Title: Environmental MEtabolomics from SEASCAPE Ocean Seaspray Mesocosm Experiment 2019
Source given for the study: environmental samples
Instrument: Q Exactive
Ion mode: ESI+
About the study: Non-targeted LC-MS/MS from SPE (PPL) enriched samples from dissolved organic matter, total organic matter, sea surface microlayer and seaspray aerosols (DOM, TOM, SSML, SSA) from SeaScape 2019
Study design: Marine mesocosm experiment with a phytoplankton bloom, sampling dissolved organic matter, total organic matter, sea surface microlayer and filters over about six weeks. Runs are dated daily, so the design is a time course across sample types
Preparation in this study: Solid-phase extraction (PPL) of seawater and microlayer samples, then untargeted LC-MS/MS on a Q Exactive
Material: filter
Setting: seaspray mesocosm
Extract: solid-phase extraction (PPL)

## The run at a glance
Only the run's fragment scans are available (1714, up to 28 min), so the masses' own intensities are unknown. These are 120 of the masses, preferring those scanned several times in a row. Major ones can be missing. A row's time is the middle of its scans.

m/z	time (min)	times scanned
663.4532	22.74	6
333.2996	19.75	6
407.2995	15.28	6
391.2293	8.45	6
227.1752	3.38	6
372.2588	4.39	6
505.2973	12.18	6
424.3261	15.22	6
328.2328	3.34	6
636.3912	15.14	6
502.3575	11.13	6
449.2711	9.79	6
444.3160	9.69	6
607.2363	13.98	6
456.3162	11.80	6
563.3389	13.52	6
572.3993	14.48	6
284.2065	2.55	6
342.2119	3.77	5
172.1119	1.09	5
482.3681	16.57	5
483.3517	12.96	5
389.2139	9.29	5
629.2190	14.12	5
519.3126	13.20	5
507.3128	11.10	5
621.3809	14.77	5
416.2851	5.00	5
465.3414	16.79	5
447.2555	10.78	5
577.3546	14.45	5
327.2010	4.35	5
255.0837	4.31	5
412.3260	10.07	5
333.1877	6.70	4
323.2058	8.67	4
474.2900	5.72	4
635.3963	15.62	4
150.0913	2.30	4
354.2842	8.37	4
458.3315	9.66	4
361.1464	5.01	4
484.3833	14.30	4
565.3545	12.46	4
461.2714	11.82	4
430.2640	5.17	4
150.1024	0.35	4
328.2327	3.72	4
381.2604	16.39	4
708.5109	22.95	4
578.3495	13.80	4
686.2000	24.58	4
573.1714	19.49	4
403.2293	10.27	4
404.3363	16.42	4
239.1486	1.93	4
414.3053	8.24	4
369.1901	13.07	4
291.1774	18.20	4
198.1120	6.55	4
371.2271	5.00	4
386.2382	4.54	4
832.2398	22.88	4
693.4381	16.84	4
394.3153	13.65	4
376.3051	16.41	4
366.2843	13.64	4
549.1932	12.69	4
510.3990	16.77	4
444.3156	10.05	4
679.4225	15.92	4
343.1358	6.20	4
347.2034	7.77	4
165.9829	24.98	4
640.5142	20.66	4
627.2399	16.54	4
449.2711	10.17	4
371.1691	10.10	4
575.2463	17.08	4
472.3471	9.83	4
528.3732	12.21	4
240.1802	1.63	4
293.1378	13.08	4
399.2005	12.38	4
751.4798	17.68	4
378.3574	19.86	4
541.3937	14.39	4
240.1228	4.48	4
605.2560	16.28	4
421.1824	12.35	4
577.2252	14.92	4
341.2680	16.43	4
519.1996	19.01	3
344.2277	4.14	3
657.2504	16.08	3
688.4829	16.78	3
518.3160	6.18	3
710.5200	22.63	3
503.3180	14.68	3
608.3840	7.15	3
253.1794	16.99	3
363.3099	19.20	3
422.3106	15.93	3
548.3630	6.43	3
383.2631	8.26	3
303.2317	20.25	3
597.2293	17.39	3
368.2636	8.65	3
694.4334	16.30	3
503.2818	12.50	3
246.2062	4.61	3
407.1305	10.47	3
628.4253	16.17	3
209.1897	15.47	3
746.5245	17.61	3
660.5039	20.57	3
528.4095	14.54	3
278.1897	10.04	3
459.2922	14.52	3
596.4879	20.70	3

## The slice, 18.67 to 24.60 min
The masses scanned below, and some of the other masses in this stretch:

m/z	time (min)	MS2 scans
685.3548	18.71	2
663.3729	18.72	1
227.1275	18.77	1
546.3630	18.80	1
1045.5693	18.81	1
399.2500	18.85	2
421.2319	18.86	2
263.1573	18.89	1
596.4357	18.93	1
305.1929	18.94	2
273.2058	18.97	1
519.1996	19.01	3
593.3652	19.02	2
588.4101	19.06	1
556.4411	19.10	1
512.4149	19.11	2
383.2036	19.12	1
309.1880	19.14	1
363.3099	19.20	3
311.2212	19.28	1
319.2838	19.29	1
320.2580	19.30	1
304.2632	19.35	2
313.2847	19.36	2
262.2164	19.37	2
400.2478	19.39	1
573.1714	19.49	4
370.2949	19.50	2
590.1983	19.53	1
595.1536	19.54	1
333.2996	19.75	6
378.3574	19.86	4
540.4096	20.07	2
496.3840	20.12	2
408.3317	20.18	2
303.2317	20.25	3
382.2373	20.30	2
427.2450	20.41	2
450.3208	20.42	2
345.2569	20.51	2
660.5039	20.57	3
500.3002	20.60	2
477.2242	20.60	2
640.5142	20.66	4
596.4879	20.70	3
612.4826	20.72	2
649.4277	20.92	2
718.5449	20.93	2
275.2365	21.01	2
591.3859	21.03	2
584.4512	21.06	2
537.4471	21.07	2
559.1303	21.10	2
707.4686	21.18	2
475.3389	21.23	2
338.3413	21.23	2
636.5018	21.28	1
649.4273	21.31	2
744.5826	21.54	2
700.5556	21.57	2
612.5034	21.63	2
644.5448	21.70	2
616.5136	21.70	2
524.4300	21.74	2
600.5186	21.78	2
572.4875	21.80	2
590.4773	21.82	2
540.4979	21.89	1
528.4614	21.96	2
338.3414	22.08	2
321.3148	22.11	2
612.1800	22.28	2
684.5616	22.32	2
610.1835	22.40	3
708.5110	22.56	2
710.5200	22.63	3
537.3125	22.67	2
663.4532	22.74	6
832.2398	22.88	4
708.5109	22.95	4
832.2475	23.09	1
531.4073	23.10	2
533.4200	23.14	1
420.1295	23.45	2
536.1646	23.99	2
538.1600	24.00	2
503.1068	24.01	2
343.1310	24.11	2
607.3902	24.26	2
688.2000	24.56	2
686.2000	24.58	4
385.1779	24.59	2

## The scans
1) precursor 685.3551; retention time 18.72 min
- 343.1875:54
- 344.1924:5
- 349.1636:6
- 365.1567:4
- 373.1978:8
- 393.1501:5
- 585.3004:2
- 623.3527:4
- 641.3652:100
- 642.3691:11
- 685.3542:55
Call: Ion C36H54NaO11+, likely [M+Na]+ of C36H54O11; structure open. (p = 0.94).
Peak formulas, by exact mass: 685.3542: precursor | 641.3652: C35H54NaO9+ (loss of CO2) | 393.1501: C18H26NaO8+ | 373.1978: C20H30NaO5+ | 349.1636: C19H25O6+ | 343.1875: C19H28NaO4+

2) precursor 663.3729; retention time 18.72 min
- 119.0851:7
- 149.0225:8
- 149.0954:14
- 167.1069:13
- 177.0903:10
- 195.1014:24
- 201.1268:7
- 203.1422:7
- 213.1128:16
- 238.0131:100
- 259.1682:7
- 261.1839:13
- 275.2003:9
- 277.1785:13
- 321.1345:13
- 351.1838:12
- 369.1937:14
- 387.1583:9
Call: Comes out with scan 1, and the two masses fit one molecule, C36H54O11, as [M+Na]+ there and [M+H]+ here. That would make the ion C36H55O11+.

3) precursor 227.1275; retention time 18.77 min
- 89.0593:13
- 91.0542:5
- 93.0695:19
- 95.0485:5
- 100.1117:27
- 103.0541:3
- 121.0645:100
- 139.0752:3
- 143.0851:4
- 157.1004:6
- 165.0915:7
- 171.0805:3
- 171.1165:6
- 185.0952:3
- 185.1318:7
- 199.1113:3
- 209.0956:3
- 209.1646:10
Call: [M+H]+ of C12H18O4; a weak lead is 2-[2-(2-phenoxyethoxy)ethoxy]ethanol, OCCOCCOCCOc1ccccc1 or something close to it. (p = 0.51).
Chance of each structure for C12H18O4 [M+H]+: 2-[2-(2-phenoxyethoxy)ethoxy]ethanol, OCCOCCOCCOc1ccccc1 0.37 | none of these 0.63
Peak formulas, by exact mass: 165.0915: C10H13O2+ (loss of C2H6O2) | 143.0851: C11H11+ | 121.0645: C8H9O+ | 95.0485: C6H7O+ | 93.0695: C7H9+ | 91.0542: C7H7+ | 89.0593: C4H9O2+

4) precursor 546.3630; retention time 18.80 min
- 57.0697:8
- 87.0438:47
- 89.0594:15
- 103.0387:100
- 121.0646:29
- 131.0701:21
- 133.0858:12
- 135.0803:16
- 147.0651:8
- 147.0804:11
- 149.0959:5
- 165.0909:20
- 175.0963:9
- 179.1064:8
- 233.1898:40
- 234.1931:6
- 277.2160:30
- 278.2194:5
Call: Ion C28H52NO9+, likely [M+NH4]+ of C28H48O9; structure open. (p = 0.91).
Chance of each structure for C28H48O9 [M+NH4]+: CC(C)(C)CC(C)(C)c1ccc(OCCOCCOCCOCCOCCOCCOCC(=O)O)cc1 (in silico) 0.21 | none of these 0.79
Peak formulas, by exact mass: 277.2160: C18H29O2+ | 233.1898: C16H25O+ | 179.1064: C11H15O2+ | 175.0963: C8H15O4+ | 165.0909: C10H13O2+ | 149.0959: C10H13O+ | 147.0804: C10H11O+ | 147.0651: C6H11O4+ | 135.0803: C9H11O+ | 133.0858: C6H13O3+ | 131.0701: C6H11O3+ | 121.0646: C8H9O+ | 103.0387: C4H7O3+ | 89.0594: C4H9O2+ | 87.0438: C4H7O2+ | 57.0697: C4H9+

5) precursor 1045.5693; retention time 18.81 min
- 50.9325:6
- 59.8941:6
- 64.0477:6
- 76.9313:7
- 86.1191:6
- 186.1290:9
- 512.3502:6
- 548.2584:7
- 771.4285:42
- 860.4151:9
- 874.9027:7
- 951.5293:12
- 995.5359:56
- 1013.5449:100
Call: Ion formula probably C54H86NaO18+. (p = 0.67).
Peak formulas, by exact mass: 1013.5449: C53H82NaO17+ (loss of CH4O)

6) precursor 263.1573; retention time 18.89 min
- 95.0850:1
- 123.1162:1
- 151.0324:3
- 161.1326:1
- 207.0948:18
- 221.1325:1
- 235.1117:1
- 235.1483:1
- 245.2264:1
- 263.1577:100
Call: Ion formula probably C15H23N2S+. (p = 0.85).
Peak formulas, by exact mass: 263.1577: precursor | 207.0948: C11H15N2S+ (loss of C4H8) | 151.0324: C7H7N2S+

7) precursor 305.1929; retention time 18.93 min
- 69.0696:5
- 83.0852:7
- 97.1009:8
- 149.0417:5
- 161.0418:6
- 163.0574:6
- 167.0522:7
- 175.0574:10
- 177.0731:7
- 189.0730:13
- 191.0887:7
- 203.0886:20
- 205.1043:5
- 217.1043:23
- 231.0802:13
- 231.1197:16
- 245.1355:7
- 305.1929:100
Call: Ion formula probably C19H29OS+. (p = 0.82).
Peak formulas, by exact mass: 305.1929: precursor | 245.1355: C16H21S+ (loss of C3H8O) | 231.1197: C15H19S+ (loss of C4H10O) | 217.1043: C14H17S+ (loss of C5H12O) | 205.1043: C13H17S+ | 203.0886: C13H15S+ | 191.0887: C12H15S+ | 189.0730: C12H13S+ | 177.0731: C11H13S+ | 175.0574: C11H11S+ | 167.0522: C9H11OS+ | 163.0574: C10H11S+ | 161.0418: C10H9S+ | 149.0417: C9H9S+ | 97.1009: C7H13+ | 83.0852: C6H11+ | 69.0696: C5H9+

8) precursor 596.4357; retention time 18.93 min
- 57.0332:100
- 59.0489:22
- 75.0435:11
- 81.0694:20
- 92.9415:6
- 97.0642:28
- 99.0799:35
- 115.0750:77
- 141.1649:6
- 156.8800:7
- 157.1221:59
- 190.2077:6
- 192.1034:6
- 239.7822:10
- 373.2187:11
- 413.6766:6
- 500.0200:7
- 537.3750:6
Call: Ion C30H62NO10+, likely [M+NH4]+ of C30H58O10; structure open. (p = 0.94). Likely class: Organooxygen compounds.
Chance of each structure for C30H58O10 [M+NH4]+: C=CCOCC(C)OCC(C)OCC(C)OCC(C)OCC(C)OCC(C)OCC(C)OCC(C)OCC1CO1 (in silico) 0.18 | none of these 0.82
Peak formulas, by exact mass: 157.1221: C9H17O2+ | 115.0750: C6H11O2+ | 99.0799: C6H11O+ | 97.0642: C6H9O+ | 81.0694: C6H9+ | 75.0435: C3H7O2+ | 59.0489: C3H7O+ | 57.0332: C3H5O+

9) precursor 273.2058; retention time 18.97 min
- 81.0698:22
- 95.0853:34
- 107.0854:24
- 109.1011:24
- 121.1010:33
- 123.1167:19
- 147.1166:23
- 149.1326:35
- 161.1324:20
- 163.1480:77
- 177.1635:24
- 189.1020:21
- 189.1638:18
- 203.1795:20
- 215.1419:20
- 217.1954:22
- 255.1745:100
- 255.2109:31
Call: Ion C15H29O4+, likely [M+H]+ of C15H28O4; structure open. (p = 0.79).
Peak formulas, by exact mass: 189.1638: C14H21+ | 177.1635: C13H21+ | 163.1480: C12H19+ | 161.1324: C12H17+ | 149.1326: C11H17+ | 147.1166: C11H15+ | 123.1167: C9H15+ | 121.1010: C9H13+ | 109.1011: C8H13+ | 107.0854: C8H11+ | 95.0853: C7H11+ | 81.0698: C6H9+

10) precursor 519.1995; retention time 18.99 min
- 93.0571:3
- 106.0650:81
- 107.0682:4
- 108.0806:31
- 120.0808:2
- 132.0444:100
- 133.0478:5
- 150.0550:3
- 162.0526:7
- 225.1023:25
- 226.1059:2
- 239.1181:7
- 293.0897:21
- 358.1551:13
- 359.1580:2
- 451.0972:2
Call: Ion C29H26F3N4O2+, likely [M+H]+ of C29H25F3N4O2; structure open. (p = 0.85). Likely class: Benzene and substituted derivatives.
Peak formulas, by exact mass: 358.1551: C22H20N3O2+ | 293.0897: C15H12F3N2O+ | 162.0526: C7H7F3N+ | 108.0806: C7H10N+ | 106.0650: C7H8N+

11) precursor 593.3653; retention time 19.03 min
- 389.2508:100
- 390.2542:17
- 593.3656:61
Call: Ion C31H54NaO9+, likely [M+Na]+ of C31H54O9; structure open. Another ion of the same compound would help confirm this. (p = 0.73).
Peak formulas, by exact mass: 593.3656: precursor | 389.2508: C18H38NaO7+

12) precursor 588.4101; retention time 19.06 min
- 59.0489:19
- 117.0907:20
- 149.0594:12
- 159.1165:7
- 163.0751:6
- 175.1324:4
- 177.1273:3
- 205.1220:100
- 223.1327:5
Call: Elutes with scan 11, and the two masses fit one molecule, C31H54O9, as [M+Na]+ there and [M+NH4]+ here. The ion is then C31H58NO9+.
Peak formulas, by exact mass: 223.1327: C13H19O3+ | 205.1220: C13H17O2+ | 163.0751: C10H11O2+ | 159.1165: C12H15+ | 149.0594: C9H9O2+ | 117.0907: C6H13O2+ | 59.0489: C3H7O+

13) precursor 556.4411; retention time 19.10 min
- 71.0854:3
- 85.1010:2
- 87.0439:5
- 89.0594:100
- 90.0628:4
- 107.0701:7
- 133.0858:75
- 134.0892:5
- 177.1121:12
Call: [M+NH4]+ of C28H58O9; probably Octaethylene glycol monododecyl ether, CCCCCCCCCCCCOCCOCCOCCOCCOCCOCCOCCOCCO or a near isomer. (p = 0.71).
Peak formulas, by exact mass: 177.1121: C8H17O4+ | 133.0858: C6H13O3+ | 107.0701: C4H11O3+ | 89.0594: C4H9O2+ | 87.0439: C4H7O2+

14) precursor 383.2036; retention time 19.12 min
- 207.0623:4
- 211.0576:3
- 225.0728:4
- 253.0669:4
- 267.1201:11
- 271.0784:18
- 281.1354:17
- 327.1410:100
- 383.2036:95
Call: Likely Tributyl citrate, CCCCOC(=O)CC(O)(CC(=O)OCCCC)C(=O)OCCCC (C18H32O7, [M+Na]+). (p = 0.88).
Chance of each structure for C18H32O7 [M+Na]+: Tributyl citrate, CCCCOC(=O)CC(O)(CC(=O)OCCCC)C(=O)OCCCC 0.88 | tris(2-methylpropyl) 2-hydroxypropane-1,2,3-tricarboxylate, CC(C)COC(=O)CC(O)(CC(=O)OCC(C)C)C(=O)OCC(C)C 0.06 | none of these 0.06
Peak formulas, by exact mass: 383.2036: precursor | 327.1410: C14H24NaO7+ (loss of C4H8) | 281.1354: C13H22NaO5+ | 271.0784: C10H16NaO7+ | 267.1201: C12H20NaO5+ | 225.0728: C9H14NaO5+

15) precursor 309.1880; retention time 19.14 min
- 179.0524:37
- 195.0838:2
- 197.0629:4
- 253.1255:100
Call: Ion formula probably C18H29O2S+. (p = 0.68).
Peak formulas, by exact mass: 253.1255: C14H21O2S+ (loss of C4H8) | 179.0524: C10H11OS+

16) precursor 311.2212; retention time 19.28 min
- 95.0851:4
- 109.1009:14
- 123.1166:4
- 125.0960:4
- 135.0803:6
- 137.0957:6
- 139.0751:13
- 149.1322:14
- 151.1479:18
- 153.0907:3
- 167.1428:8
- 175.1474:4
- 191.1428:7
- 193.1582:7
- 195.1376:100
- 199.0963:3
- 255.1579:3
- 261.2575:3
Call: Composition C18H31O4+; not identified further. (p = 0.98).
Peak formulas, by exact mass: 195.1376: C12H19O2+ | 193.1582: C13H21O+ | 191.1428: C13H19O+ | 167.1428: C11H19O+ | 151.1479: C11H19+ | 149.1322: C11H17+ | 139.0751: C8H11O2+ | 137.0957: C9H13O+ | 135.0803: C9H11O+ | 123.1166: C9H15+ | 109.1009: C8H13+

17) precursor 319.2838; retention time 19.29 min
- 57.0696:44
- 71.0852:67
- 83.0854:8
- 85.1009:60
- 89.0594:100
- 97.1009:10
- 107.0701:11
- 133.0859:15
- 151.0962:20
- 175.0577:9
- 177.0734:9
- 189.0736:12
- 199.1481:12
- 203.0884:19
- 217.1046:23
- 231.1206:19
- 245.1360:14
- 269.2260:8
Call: Tentative: Triethylene Glycol Monododecyl Ether (C18H38O4, [M+H]+), CCCCCCCCCCCCOCCOCCOCCO, or a close isomer. The spectrum does not place double bonds or branches.
Peak formulas, by exact mass: 151.0962: C6H15O4+ | 107.0701: C4H11O3+ | 97.1009: C7H13+ | 85.1009: C6H13+ | 71.0852: C5H11+ | 57.0696: C4H9+

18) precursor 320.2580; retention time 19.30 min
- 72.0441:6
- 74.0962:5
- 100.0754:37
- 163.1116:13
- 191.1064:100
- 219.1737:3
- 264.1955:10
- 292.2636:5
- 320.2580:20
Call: Composition C20H34NO2+; not identified further. (p = 1.00).
Peak formulas, by exact mass: 320.2580: precursor | 292.2636: C19H34NO+ (loss of CO) | 264.1955: C16H26NO2+ (loss of C4H8) | 191.1064: C12H15O2+ | 163.1116: C11H15O+ | 100.0754: C5H10NO+ | 74.0962: C4H12N+ | 72.0441: C3H6NO+

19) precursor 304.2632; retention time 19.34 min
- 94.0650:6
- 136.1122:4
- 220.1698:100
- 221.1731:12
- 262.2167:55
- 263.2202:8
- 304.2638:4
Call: Ion C20H34NO+, likely [M+H]+ of C20H33NO; structure open. (p = 0.99).
Chance of each structure for C20H33NO [M+H]+: CCCCCCCC(=O)Nc1c(C(C)C)cccc1C(C)C (in silico) 0.16 | none of these 0.84
Peak formulas, by exact mass: 304.2638: precursor | 262.2167: C17H28NO+ (loss of C3H6) | 220.1698: C14H22NO+ (loss of C6H12) | 136.1122: C9H14N+ | 94.0650: C6H8N+

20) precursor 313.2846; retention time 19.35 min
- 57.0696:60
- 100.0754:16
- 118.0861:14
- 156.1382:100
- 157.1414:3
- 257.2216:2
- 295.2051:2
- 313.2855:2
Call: Ion C18H37N2O2+, likely [M+H]+ of C18H36N2O2; structure open. (p = 0.97).
Chance of each structure for C18H36N2O2 [M+H]+: N,N,N',N'-tetrabutyloxamide, CCCCN(CCCC)C(=O)C(=O)N(CCCC)CCCC 0.10 | N,N,N',N'-tetrakis(2-methylpropyl)oxamide, CC(C)CN(CC(C)C)C(=O)C(=O)N(CC(C)C)CC(C)C 0.07 | none of these 0.83
Peak formulas, by exact mass: 313.2855: precursor | 156.1382: C9H18NO+ | 118.0861: C5H12NO2+ | 100.0754: C5H10NO+ | 57.0696: C4H9+

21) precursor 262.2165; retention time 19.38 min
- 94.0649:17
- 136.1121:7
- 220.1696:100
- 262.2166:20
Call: Ion C17H28NO+, likely [M+H]+ of C17H27NO; structure open. (p = 1.00).
Chance of each structure for C17H27NO [M+H]+: N-(4-propan-2-ylphenyl)octanamide, CCCCCCCC(=O)Nc1ccc(C(C)C)cc1 0.34 | N-(2-propan-2-ylphenyl)octanamide, CCCCCCCC(=O)Nc1ccccc1C(C)C 0.05 | none of these 0.61
Peak formulas, by exact mass: 262.2166: precursor | 220.1696: C14H22NO+ (loss of C3H6) | 136.1121: C9H14N+ | 94.0649: C6H8N+

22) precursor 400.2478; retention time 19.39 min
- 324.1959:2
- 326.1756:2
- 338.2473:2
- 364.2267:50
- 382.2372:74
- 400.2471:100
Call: Ion C24H34NO4+, likely [M+H]+ of C24H33NO4; structure open. (p = 0.78).
Chance of each structure for C24H33NO4 [M+H]+: CC(C)(C)C(C)(O)C1CC23CCC1(O)C1Oc4c(O)ccc5c4C12CCNC3C5 0.14 | none of these 0.86
Peak formulas, by exact mass: 400.2471: precursor | 382.2372: C24H32NO3+ (loss of H2O) | 364.2267: C24H30NO2+ (loss of 2 H2O)

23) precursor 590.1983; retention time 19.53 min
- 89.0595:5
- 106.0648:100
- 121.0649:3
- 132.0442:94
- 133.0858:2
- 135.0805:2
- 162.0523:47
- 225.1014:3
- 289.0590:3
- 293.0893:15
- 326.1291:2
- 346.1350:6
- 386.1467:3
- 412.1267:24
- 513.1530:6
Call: [M+NH4]+ of C29H22F6N4O2; a weak lead is O=C(Nc1ccc(Cc2ccc(NC(=O)Nc3ccccc3C(F)(F)F)cc2)cc1)Nc1ccccc1C(F)(F)F or something close to it. (p = 0.51).
Chance of each structure for C29H22F6N4O2 [M+NH4]+: O=C(Nc1ccc(Cc2ccc(NC(=O)Nc3ccccc3C(F)(F)F)cc2)cc1)Nc1ccccc1C(F)(F)F 0.34 | O=C(Nc1ccc(Cc2ccc(NC(=O)Nc3cccc(C(F)(F)F)c3)cc2)cc1)Nc1cccc(C(F)(F)F)c1 0.07 | none of these 0.59
Peak formulas, by exact mass: 412.1267: C22H17F3N3O2+ | 346.1350: C13H18F6N3O+ | 293.0893: C15H12F3N2O+ | 162.0523: C7H7F3N+ | 132.0442: C8H6NO+ | 106.0648: C7H8N+

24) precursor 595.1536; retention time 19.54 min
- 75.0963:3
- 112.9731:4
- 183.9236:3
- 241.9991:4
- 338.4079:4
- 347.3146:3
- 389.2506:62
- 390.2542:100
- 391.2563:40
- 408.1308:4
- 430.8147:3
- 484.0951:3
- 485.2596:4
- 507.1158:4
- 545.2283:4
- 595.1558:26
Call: Appears at about the same time as scan 23, and together they fit one molecule, C29H22F6N4O2, as [M+NH4]+ there and [M+Na]+ here. The ion is then C29H22F6N4NaO2+.

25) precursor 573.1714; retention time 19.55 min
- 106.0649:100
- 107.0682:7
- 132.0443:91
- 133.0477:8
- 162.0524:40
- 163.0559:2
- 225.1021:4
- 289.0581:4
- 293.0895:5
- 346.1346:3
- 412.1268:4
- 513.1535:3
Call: Comes out with scan 23, and the two masses fit one molecule, C29H22F6N4O2, as [M+NH4]+ there and [M+H]+ here. Tentatively O=C(Nc1ccc(Cc2ccc(NC(=O)Nc3ccccc3C(F)(F)F)cc2)cc1)Nc1ccccc1C(F)(F)F (C29H22F6N4O2, [M+H]+). (p = 0.56).
Chance of each structure for C29H22F6N4O2 [M+H]+: O=C(Nc1ccc(Cc2ccc(NC(=O)Nc3ccccc3C(F)(F)F)cc2)cc1)Nc1ccccc1C(F)(F)F 0.56 | O=C(Nc1ccc(Cc2ccc(NC(=O)Nc3cccc(C(F)(F)F)c3)cc2)cc1)Nc1cccc(C(F)(F)F)c1 0.11 | none of these 0.33
Peak formulas, by exact mass: 412.1268: C22H17F3N3O2+ | 293.0895: C15H12F3N2O+ | 162.0524: C7H7F3N+ | 106.0649: C7H8N+

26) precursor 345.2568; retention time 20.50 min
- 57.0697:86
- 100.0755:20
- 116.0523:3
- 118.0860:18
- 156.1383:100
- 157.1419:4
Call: Low-mass fragments fit 156.1383 C9H18NO+, 118.0860 C5H12NO2+, 100.0755 C5H10NO+, 57.0697 C4H9+. No confident formula. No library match.

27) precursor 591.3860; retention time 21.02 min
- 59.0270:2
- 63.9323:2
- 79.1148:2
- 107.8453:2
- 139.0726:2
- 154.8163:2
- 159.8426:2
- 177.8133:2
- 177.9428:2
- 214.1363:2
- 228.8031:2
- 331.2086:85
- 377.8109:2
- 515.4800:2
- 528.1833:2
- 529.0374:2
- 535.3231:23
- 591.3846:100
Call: Ion formula probably C32H56NaO8+. This scan alone may not settle the call. (p = 0.79).
Peak formulas, by exact mass: 591.3846: precursor | 535.3231: C28H48NaO8+ (loss of C4H8) | 331.2086: C15H32NaO6+

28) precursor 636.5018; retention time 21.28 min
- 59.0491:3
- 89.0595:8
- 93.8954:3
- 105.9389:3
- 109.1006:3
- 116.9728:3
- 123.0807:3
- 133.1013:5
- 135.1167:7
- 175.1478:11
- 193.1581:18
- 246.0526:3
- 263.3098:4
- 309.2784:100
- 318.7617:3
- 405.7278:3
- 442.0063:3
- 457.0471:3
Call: Tentative formulas, best first: C38H70NO4S+ 0.61; C34H70NO9+ 0.18. Under C38H70NO4S+: peaks explained: 309.2784 C20H37O2+, 193.1581 C13H21O+, 175.1478 C13H19+, 135.1167 C10H15+, 133.1013 C10H13+. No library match.

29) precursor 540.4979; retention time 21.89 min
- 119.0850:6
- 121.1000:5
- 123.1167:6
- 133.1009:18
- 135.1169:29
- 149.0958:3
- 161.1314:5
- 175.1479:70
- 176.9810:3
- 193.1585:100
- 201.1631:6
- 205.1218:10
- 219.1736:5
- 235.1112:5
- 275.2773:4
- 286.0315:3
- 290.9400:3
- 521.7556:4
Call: Ion C33H66NO4+, likely [M+NH4]+ of C33H62O4; structure open. (p = 0.85).
Peak formulas, by exact mass: 219.1736: C15H23O+ | 205.1218: C13H17O2+ | 201.1631: C15H21+ | 193.1585: C13H21O+ | 175.1479: C13H19+ | 161.1314: C12H17+ | 135.1169: C10H15+ | 133.1009: C10H13+ | 123.1167: C9H15+ | 121.1000: C9H13+ | 119.0850: C9H11+

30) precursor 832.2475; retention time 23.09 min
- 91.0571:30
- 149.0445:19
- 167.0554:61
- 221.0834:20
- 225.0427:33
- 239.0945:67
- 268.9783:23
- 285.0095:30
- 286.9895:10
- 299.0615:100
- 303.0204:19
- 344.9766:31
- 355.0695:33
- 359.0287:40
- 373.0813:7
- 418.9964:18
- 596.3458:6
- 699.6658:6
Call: Reads as siloxane background ion. (p = 0.95)

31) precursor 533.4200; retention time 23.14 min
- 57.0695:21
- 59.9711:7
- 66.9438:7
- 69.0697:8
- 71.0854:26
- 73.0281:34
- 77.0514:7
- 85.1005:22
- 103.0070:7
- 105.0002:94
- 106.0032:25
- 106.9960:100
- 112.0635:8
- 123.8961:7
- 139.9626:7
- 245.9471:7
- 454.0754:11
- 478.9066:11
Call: Low-mass fragments fit 85.1005 C6H13+, 73.0281 C3H5O2+, 71.0854 C5H11+, 69.0697 C5H9+, 57.0695 C4H9+. No confident formula. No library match.

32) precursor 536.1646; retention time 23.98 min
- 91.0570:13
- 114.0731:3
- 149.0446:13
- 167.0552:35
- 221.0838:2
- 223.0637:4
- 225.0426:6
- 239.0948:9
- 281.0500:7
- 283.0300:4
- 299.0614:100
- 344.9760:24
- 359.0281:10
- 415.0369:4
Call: Reads as siloxane background ion. (p = 0.95)

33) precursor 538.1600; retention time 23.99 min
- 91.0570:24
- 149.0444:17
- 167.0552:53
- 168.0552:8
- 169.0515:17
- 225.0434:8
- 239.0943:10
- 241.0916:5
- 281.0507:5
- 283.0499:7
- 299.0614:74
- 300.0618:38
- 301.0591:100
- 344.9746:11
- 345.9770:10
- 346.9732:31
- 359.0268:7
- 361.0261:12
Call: Low-mass fragments fit 168.0552 C10H6N3+, 149.0444 C5H9O5+. No confident formula. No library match.

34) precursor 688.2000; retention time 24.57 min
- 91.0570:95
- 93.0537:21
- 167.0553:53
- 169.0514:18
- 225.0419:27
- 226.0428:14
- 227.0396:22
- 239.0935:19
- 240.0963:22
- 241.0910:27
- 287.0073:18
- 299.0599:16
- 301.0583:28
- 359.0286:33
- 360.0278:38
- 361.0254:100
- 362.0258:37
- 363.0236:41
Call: No confident formula. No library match.

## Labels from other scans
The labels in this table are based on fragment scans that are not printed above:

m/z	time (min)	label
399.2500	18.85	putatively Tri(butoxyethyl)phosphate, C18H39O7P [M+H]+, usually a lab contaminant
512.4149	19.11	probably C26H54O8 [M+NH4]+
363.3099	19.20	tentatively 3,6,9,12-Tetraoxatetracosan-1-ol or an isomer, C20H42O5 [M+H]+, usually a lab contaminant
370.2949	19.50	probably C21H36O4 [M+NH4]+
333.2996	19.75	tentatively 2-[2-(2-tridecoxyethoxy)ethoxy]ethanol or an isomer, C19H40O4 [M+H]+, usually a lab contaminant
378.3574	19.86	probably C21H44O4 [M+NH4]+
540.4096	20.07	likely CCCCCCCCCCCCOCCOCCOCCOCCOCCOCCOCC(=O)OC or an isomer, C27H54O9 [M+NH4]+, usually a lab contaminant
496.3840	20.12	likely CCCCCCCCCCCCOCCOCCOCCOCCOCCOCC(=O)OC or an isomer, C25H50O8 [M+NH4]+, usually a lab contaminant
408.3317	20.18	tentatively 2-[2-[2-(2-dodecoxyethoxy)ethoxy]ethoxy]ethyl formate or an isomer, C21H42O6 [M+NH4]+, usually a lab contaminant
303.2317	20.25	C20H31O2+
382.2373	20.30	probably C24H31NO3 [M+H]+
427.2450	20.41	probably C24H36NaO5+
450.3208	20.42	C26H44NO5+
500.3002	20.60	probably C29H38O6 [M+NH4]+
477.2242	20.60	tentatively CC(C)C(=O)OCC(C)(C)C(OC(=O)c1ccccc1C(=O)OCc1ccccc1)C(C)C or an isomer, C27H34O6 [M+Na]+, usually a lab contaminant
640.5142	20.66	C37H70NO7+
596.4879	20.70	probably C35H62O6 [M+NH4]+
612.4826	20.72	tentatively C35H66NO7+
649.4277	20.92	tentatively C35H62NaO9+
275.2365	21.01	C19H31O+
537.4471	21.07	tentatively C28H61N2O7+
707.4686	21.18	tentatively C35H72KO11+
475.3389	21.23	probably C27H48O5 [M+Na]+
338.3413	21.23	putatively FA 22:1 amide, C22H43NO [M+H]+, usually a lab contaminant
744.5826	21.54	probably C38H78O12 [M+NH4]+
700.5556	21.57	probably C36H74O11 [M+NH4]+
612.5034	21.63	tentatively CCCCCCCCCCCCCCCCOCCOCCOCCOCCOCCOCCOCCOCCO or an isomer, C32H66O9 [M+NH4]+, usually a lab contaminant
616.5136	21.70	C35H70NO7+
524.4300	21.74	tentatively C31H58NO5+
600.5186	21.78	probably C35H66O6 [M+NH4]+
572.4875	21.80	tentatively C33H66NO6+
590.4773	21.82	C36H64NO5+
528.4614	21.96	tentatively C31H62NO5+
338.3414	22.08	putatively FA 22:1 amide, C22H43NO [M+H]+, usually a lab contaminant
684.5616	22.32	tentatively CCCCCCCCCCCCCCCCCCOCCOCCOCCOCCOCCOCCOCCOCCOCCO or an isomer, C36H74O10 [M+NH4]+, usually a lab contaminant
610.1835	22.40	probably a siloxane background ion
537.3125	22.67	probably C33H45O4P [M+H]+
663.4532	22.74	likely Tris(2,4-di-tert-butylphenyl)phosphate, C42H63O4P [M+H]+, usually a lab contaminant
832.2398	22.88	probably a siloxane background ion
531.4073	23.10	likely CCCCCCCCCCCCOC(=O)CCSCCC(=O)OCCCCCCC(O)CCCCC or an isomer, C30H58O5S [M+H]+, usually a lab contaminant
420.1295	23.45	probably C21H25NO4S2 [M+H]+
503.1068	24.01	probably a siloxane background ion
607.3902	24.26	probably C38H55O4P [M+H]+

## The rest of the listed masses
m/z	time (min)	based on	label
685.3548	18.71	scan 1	probably C36H54O11 [M+Na]+
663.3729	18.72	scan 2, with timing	probably [M+H]+ of the molecule that gives 685.3548 (C36H54O11)
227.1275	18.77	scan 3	tentatively 2-[2-(2-phenoxyethoxy)ethoxy]ethanol or an isomer, C12H18O4 [M+H]+, usually a lab contaminant
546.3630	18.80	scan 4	probably C28H48O9 [M+NH4]+
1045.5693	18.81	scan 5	tentatively C54H86NaO18+
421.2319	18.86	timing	probably [M+Na]+ of the molecule that gives 399.2500 (putatively Tri(butoxyethyl)phosphate), usually a lab contaminant
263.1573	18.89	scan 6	tentatively C15H23N2S+
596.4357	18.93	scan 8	probably C30H58O10 [M+NH4]+
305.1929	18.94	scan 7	tentatively C19H29OS+
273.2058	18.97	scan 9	probably C15H28O4 [M+H]+
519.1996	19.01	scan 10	probably C29H25F3N4O2 [M+H]+
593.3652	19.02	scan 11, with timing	probably [M+Na]+ of the molecule that gives 588.4101 (C31H54O9)
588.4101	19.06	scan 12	probably C31H54O9 [M+NH4]+
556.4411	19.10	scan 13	likely Octaethylene glycol monododecyl ether or an isomer, C28H58O9 [M+NH4]+, usually a lab contaminant
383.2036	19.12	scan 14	likely Tributyl citrate, C18H32O7 [M+Na]+, usually a lab contaminant
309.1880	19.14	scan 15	tentatively C18H29O2S+
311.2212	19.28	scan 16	C18H31O4+
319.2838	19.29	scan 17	tentatively Triethylene Glycol Monododecyl Ether or an isomer, C18H38O4 [M+H]+, usually a lab contaminant
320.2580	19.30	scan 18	C20H34NO2+
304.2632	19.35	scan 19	probably C20H33NO [M+H]+
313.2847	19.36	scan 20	probably C18H36N2O2 [M+H]+
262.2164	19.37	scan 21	probably C17H27NO [M+H]+
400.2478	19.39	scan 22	probably C24H33NO4 [M+H]+
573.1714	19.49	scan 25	tentatively O=C(Nc1ccc(Cc2ccc(NC(=O)Nc3ccccc3C(F)(F)F)cc2)cc1)Nc1ccccc1C(F)(F)F, C29H22F6N4O2 [M+H]+
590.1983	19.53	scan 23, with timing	probably [M+NH4]+ of the molecule that gives 573.1714 (C29H22F6N4O2)
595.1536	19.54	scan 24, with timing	probably [M+Na]+ of the molecule that gives 573.1714 (C29H22F6N4O2)
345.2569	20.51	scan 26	unknown
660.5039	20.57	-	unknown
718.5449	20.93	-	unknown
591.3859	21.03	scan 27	tentatively C32H56NaO8+
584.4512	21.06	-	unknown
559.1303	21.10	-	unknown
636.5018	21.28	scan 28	unknown
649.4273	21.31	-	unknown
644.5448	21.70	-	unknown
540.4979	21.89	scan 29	probably C33H62O4 [M+NH4]+
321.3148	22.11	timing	probably [M+H-NH3]+ of the molecule that gives 338.3414 (putatively FA 22:1 amide), usually a lab contaminant
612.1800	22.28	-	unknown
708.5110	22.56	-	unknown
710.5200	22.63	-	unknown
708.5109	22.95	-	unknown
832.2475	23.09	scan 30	probably a siloxane background ion
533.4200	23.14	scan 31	unknown
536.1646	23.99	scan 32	probably a siloxane background ion
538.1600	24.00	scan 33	unknown
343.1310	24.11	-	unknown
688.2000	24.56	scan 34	unknown
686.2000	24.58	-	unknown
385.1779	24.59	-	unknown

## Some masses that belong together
- At 18.71 min, 2 masses probably come from one molecule, C36H54O11: 685.3548 [M+Na]+ and 663.3729 [M+H]+.
- At 18.85 min, 2 masses probably come from one molecule, putatively Tri(butoxyethyl)phosphate (C18H39O7P), usually a lab contaminant: 399.2500 [M+H]+ and 421.2319 [M+Na]+.
- At 19.06 min, 2 masses probably come from one molecule, C31H54O9: 588.4101 [M+NH4]+ and 593.3652 [M+Na]+.
- At 19.49 min, 3 masses probably come from one molecule, tentatively O=C(Nc1ccc(Cc2ccc(NC(=O)Nc3ccccc3C(F)(F)F)cc2)cc1)Nc1ccccc1C(F)(F)F (C29H22F6N4O2): 573.1714 [M+H]+, 595.1536 [M+Na]+ and 590.1983 [M+NH4]+.
- At 22.08 min, 2 masses probably come from one molecule, putatively FA 22:1 amide (C22H43NO), usually a lab contaminant: 338.3414 [M+H]+ and 321.3148 [M+H-NH3]+.